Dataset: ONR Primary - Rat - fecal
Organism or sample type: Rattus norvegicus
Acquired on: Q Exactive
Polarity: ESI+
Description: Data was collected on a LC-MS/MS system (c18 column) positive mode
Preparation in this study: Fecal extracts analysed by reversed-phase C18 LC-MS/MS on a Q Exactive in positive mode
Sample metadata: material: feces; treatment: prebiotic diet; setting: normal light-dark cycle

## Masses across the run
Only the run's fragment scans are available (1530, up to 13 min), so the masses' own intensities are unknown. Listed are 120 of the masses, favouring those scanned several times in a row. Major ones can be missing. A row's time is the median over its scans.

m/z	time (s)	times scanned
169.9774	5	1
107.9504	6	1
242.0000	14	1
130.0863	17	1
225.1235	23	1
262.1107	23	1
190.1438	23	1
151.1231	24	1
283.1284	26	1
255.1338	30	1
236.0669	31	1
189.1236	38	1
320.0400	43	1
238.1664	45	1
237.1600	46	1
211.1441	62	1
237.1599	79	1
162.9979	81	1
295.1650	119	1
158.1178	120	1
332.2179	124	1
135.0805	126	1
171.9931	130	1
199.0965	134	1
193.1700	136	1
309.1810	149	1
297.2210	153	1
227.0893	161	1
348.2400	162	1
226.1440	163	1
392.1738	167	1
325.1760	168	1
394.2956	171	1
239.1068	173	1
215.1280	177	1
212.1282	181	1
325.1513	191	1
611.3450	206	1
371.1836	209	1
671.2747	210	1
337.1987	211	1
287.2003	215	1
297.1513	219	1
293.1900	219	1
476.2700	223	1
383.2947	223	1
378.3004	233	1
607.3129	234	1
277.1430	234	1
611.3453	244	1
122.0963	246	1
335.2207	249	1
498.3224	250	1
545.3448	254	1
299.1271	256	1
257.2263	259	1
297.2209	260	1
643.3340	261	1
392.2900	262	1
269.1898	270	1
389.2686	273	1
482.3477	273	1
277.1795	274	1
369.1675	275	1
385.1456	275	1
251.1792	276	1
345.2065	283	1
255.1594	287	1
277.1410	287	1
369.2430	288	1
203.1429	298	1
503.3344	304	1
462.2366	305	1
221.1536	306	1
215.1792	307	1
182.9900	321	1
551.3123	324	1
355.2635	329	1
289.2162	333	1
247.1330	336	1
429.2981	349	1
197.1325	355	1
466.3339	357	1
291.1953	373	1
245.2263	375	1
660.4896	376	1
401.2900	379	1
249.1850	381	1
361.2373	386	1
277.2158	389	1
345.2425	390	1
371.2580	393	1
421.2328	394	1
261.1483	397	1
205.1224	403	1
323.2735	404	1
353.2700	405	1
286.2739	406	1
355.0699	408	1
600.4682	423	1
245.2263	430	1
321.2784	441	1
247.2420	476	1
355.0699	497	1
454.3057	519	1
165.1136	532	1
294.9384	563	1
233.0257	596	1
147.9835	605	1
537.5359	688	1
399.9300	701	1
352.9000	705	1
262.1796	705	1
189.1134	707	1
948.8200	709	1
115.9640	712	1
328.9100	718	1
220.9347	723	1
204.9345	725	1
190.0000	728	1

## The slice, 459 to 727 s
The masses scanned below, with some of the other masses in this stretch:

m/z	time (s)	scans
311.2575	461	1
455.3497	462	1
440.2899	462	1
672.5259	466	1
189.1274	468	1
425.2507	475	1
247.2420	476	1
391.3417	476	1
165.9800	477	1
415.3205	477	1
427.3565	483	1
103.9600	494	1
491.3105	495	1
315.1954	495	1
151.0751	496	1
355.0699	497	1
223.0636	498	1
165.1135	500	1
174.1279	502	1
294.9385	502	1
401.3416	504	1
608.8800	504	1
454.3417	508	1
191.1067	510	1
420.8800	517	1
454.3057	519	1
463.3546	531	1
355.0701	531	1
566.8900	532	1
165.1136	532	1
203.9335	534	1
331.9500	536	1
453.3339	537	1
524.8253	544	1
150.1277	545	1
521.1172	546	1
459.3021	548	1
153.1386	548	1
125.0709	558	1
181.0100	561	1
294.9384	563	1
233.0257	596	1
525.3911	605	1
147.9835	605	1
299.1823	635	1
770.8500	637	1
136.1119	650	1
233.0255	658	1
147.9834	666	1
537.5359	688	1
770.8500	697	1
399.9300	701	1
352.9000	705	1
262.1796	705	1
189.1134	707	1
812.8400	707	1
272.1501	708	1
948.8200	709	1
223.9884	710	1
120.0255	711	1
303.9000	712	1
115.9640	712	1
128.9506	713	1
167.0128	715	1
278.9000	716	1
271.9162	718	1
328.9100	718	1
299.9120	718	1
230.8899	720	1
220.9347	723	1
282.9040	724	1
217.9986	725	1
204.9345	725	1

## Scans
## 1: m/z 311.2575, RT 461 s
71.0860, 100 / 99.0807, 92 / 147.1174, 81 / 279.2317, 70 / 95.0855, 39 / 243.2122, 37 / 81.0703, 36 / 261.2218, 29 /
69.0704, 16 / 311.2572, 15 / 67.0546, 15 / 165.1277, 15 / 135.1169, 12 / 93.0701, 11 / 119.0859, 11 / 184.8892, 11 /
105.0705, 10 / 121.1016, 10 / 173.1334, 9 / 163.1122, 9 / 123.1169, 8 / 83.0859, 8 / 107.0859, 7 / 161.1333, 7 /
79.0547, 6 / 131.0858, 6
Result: A weak lead: FA 18:2;O methyl ester, C19H34O3, [M+H]+.
Peaks:
- 311.2572 = C19H35O3+ precursor
- 279.2317 = C18H31O2+ loss of CH4O
- 261.2218 = C18H29O+
- 165.1277 = C11H17O+
- 163.1122 = C11H15O+
- 161.1333 = C12H17+
- 147.1174 = C11H15+
- 135.1169 = C10H15+
- 131.0858 = C10H11+
- 123.1169 = C9H15+
- 121.1016 = C9H13+
- 119.0859 = C9H11+
- 107.0859 = C8H11+
- 105.0705 = C8H9+
- 99.0807 = C6H11O+
- 95.0855 = C7H11+
- 93.0701 = C7H9+
- 83.0859 = C6H11+
- 81.0703 = C6H9+
- 79.0547 = C6H7+
- 71.0860 = C5H11+
- 69.0704 = C5H9+
- 67.0546 = C5H7+

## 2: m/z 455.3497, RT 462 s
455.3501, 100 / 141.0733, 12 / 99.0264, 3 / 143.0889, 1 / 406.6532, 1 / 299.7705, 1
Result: Ion formula C28H48NaO3+; adduct and structure open. Another ion of the same compound would help confirm this.

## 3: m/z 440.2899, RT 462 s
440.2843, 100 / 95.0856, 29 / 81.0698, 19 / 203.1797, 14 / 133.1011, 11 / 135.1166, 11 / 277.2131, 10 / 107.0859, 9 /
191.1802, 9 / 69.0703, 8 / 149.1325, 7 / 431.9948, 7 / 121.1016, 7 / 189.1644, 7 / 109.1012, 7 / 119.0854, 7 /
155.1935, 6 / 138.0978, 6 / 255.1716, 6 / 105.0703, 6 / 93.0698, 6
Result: Low-mass fragments fit 149.1325 C11H17+, 135.1166 C10H15+, 133.1011 C10H13+, 121.1016 C9H13+, 119.0854 C9H11+, 109.1012 C8H13+, 107.0859 C8H11+, 105.0703 C8H9+, 95.0856 C7H11+, 93.0698 C7H9+, 81.0698 C6H9+, 69.0703 C5H9+. Tentative formulas, best first: C26H38N3O3+ 0.23. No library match.

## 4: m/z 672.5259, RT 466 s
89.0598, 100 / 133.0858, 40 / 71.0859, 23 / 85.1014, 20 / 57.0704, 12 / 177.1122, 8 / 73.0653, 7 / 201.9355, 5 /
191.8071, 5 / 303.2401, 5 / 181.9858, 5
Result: Tentatively CCCCCCCCCCCCCCOCCOCCOCCOCCOCCOCCOCCOCCOCCOCCO or a related isomer (C34H70O11, [M+NH4]+). Likely class: Organooxygen compounds.
Peaks:
- 177.1122 = C8H17O4+
- 133.0858 = C6H13O3+
- 89.0598 = C4H9O2+
- 85.1014 = C6H13+
- 73.0653 = C4H9O+
- 71.0859 = C5H11+
- 57.0704 = C4H9+

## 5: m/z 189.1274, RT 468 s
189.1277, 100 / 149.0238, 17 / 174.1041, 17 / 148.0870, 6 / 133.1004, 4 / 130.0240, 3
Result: Ion formula C13H17O+; adduct and structure open. A better scan would help confirm this.

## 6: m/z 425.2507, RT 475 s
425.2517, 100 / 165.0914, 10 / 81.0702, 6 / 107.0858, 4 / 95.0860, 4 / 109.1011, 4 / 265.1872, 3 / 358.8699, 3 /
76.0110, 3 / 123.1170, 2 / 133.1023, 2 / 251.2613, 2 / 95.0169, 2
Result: Ion C21H38NaO7+, likely [M+Na]+ of C21H38O7; structure open. Another ion of the same compound would help confirm this.
Peaks:
- 425.2517 = C21H38NaO7+ precursor
- 165.0914 = C10H13O2+
- 133.1023 = C10H13+
- 123.1170 = C9H15+
- 109.1011 = C8H13+
- 107.0858 = C8H11+
- 95.0860 = C7H11+
- 81.0702 = C6H9+

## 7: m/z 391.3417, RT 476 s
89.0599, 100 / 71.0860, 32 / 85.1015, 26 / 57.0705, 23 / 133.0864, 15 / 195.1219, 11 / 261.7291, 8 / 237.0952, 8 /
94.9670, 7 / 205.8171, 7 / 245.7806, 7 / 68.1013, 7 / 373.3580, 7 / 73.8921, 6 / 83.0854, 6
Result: Tentatively 2-[2-[2-(2-tetradecoxyethoxy)ethoxy]ethoxy]ethanol, CCCCCCCCCCCCCCOCCOCCOCCOCCO or a related isomer (C22H46O5, [M+H]+).
Peaks:
- 85.1015 = C6H13+
- 83.0854 = C6H11+
- 71.0860 = C5H11+
- 57.0705 = C4H9+

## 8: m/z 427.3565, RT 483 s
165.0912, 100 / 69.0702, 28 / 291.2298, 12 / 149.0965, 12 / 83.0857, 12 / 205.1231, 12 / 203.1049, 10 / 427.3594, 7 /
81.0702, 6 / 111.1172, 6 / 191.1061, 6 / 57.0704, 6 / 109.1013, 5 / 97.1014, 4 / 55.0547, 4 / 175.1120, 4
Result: Tentatively CC(C)=CCCC(C)=CCCC(C)CCCC1(C)CCc2c(C)c(O)c(C)c(C)c2O1 or a related isomer (C29H46O2, [M+H]+).
Candidates for C29H46O2 [M+H]+, with the chance of each:
- CC(C)=CCCC(C)=CCCC(C)CCCC1(C)CCc2c(C)c(O)c(C)c(C)c2O1, p=41%
- none of these, p=59%
Peaks:
- 427.3594 = C29H47O2+ precursor
- 205.1231 = C13H17O2+
- 191.1061 = C12H15O2+
- 175.1120 = C12H15O+
- 165.0912 = C10H13O2+
- 149.0965 = C10H13O+
- 111.1172 = C8H15+
- 109.1013 = C8H13+
- 97.1014 = C7H13+
- 83.0857 = C6H11+
- 81.0702 = C6H9+
- 69.0702 = C5H9+
- 57.0704 = C4H9+
- 55.0547 = C4H7+

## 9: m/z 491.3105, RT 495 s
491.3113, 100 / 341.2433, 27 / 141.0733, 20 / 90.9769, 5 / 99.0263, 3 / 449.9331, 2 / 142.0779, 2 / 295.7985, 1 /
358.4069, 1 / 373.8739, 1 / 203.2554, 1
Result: Tentative formulas, best first: C29H48O2PS+ 0.10. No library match.

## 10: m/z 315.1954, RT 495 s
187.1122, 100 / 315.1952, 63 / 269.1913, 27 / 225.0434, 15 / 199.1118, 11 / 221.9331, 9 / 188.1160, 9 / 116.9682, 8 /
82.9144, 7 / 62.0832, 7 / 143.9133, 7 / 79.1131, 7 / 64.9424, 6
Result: Ion formula C20H27O3+; adduct and structure open. A better scan would help confirm this.
Candidates for C20H26O3 [M+H]+, with the chance of each:
- CC(C)c1ccc2c(c1)C(=O)CC1C(C)(C(=O)O)CCCC21C, p=23%
- none of these, p=77%
Peaks:
- 315.1952 = C20H27O3+ precursor
- 269.1913 = C19H25O+ loss of CH2O2
- 199.1118 = C14H15O+
- 187.1122 = C13H15O+

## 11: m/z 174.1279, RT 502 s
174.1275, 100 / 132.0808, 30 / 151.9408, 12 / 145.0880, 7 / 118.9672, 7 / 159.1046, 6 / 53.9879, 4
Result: Ion C12H16N+, likely [M+H]+ of C12H15N; structure open.
Peaks:
- 174.1275 = C12H16N+ precursor
- 159.1046 = C11H13N+•
- 145.0880 = C10H11N+•
- 132.0808 = C9H10N+ loss of C3H6

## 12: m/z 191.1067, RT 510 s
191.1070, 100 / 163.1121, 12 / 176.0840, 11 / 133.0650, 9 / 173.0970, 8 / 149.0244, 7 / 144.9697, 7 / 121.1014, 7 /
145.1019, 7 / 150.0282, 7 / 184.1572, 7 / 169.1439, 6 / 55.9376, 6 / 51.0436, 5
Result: Ion C12H15O2+, likely [M+H]+ of C12H14O2; structure open.
Candidates for C12H14O2 [M+H]+, with the chance of each:
- Ligustilide, CCCC=C1OC(=O)C2=C1CCC=C2, p=32%
- Precocene I, COc1ccc2c(c1)OC(C)(C)C=C2, p=15%
- 4-methoxy-8a-methyl-2,3-dihydroazulen-1-one, COC1=C2CCC(=O)C2(C)C=CC=C1, p=4%
- none of these, p=49%
Peaks:
- 191.1070 = C12H15O2+ precursor
- 176.0840 = C11H12O2+•
- 173.0970 = C12H13O+ loss of H2O
- 163.1121 = C11H15O+ loss of CO
- 145.1019 = C11H13+ loss of CH2O2
- 133.0650 = C9H9O+ loss of C3H6O
- 121.1014 = C9H13+ loss of C3H2O2

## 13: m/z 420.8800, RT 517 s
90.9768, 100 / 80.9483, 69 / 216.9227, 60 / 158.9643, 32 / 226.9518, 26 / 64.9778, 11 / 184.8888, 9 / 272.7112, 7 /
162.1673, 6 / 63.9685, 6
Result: Likely inorganic or metal-containing ion.

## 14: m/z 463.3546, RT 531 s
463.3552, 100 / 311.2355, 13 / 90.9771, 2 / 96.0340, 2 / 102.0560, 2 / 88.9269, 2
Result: Best ion formula, uncertain: C30H48NaO2+.
Peaks:
- 463.3552 = C30H48NaO2+ precursor
- 311.2355 = C20H32NaO+

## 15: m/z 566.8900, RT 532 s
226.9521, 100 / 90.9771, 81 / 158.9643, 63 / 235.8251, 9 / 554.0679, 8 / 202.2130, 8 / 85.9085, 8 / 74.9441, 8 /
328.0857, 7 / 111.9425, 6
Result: Likely salt cluster ion.

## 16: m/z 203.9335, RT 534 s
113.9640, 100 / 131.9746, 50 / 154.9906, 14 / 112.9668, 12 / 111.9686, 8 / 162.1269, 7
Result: Likely inorganic or metal-containing ion.

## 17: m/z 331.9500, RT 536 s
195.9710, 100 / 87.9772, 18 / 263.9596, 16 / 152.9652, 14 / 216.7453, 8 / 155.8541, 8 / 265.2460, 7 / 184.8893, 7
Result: Likely inorganic or metal-containing ion.

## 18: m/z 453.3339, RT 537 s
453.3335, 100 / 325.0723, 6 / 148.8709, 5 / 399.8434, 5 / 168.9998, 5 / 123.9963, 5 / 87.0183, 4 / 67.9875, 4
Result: Ion formula C28H46NaO3+; adduct and structure open. Another ion of the same compound would help confirm this.

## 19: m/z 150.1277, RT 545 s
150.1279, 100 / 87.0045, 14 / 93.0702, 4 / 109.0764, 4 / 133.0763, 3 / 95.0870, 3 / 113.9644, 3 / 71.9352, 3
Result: Best ion formula, uncertain: C10H16N+.

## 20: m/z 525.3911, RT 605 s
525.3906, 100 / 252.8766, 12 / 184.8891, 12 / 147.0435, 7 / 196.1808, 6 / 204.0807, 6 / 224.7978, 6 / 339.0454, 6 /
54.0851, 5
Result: Ion formula C32H54NaO4+; adduct and structure open. Another ion of the same compound would help confirm this.

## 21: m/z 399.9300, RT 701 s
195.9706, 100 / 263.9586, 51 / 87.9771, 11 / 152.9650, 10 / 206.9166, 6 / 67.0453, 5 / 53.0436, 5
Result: Likely inorganic or metal-containing ion.

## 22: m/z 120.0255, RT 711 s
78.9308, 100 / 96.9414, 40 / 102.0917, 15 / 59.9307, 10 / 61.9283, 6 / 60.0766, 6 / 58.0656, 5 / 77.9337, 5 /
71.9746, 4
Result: Likely inorganic or metal-containing ion.

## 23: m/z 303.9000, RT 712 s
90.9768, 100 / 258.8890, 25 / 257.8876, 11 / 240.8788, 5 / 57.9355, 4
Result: Likely inorganic or metal-containing ion.

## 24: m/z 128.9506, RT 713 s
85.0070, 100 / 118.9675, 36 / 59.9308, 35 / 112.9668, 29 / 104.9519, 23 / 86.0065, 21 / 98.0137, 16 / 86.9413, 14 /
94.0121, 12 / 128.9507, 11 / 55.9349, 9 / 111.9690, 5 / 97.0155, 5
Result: Likely inorganic or metal-containing ion.

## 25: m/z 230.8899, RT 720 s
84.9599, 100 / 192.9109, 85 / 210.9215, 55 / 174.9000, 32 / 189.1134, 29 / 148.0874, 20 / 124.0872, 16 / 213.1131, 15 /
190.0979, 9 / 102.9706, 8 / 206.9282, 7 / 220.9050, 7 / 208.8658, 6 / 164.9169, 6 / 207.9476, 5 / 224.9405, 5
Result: Likely inorganic or metal-containing ion.

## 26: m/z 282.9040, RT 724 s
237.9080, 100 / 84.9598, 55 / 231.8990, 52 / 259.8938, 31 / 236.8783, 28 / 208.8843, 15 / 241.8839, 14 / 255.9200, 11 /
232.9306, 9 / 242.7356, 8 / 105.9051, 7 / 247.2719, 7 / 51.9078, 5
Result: Likely inorganic or metal-containing ion.

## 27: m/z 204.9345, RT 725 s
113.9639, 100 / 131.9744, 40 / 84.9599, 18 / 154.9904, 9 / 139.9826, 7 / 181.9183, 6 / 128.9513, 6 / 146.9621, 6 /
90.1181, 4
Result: Likely inorganic or metal-containing ion.

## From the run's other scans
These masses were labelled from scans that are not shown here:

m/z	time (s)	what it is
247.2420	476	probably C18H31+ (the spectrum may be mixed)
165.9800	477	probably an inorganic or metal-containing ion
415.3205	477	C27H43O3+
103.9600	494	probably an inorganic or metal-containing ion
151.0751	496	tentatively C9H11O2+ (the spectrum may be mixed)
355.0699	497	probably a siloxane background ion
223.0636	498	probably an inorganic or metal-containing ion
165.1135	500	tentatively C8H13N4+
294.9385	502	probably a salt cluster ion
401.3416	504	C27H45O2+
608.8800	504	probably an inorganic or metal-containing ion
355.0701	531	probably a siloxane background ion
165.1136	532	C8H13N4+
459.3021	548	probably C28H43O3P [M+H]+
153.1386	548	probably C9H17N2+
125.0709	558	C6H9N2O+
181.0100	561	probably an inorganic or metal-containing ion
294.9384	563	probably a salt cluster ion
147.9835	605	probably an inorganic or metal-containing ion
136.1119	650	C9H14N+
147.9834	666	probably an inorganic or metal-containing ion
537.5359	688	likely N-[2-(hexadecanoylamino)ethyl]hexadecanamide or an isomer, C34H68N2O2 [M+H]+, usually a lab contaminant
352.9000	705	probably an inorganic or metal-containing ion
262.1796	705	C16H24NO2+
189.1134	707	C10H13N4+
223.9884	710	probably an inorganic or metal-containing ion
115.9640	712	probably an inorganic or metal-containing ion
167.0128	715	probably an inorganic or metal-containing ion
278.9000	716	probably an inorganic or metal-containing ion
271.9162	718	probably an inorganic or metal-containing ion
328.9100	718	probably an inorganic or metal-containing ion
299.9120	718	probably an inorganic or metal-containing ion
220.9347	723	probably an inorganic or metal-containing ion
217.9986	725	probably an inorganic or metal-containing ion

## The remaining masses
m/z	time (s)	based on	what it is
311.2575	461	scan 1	tentatively FA 18:2;O methyl ester, C19H34O3 [M+H]+
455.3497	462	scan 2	probably C28H48NaO3+
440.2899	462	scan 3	unknown
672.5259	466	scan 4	tentatively CCCCCCCCCCCCCCOCCOCCOCCOCCOCCOCCOCCOCCOCCOCCO or an isomer, C34H70O11 [M+NH4]+, usually a lab contaminant
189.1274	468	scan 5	probably C13H17O+
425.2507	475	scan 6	probably C21H38O7 [M+Na]+
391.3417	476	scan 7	tentatively 2-[2-[2-(2-tetradecoxyethoxy)ethoxy]ethoxy]ethanol or an isomer, C22H46O5 [M+H]+, usually a lab contaminant
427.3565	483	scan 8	tentatively CC(C)=CCCC(C)=CCCC(C)CCCC1(C)CCc2c(C)c(O)c(C)c(C)c2O1 or an isomer, C29H46O2 [M+H]+
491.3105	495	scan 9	unknown
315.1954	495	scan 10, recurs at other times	probably C20H27O3+ (perhaps background, or a peak's tail)
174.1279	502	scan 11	probably C12H15N [M+H]+
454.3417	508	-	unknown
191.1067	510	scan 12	probably C12H14O2 [M+H]+
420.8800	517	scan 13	probably an inorganic or metal-containing ion
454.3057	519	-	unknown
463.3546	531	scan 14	tentatively C30H48NaO2+
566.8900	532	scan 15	probably a salt cluster ion
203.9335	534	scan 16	probably an inorganic or metal-containing ion
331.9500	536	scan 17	probably an inorganic or metal-containing ion
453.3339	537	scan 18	probably C28H46NaO3+
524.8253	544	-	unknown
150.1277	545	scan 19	tentatively C10H16N+
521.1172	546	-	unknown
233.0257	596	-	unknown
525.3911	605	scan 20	probably C32H54NaO4+
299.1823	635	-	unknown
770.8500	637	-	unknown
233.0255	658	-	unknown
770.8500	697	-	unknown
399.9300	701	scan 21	probably an inorganic or metal-containing ion
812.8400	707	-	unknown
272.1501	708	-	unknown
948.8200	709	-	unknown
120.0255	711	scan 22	probably an inorganic or metal-containing ion
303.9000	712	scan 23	probably an inorganic or metal-containing ion
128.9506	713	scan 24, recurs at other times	probably an inorganic or metal-containing ion (perhaps background, or a peak's tail)
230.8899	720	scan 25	probably an inorganic or metal-containing ion
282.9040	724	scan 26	probably an inorganic or metal-containing ion
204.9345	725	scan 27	probably an inorganic or metal-containing ion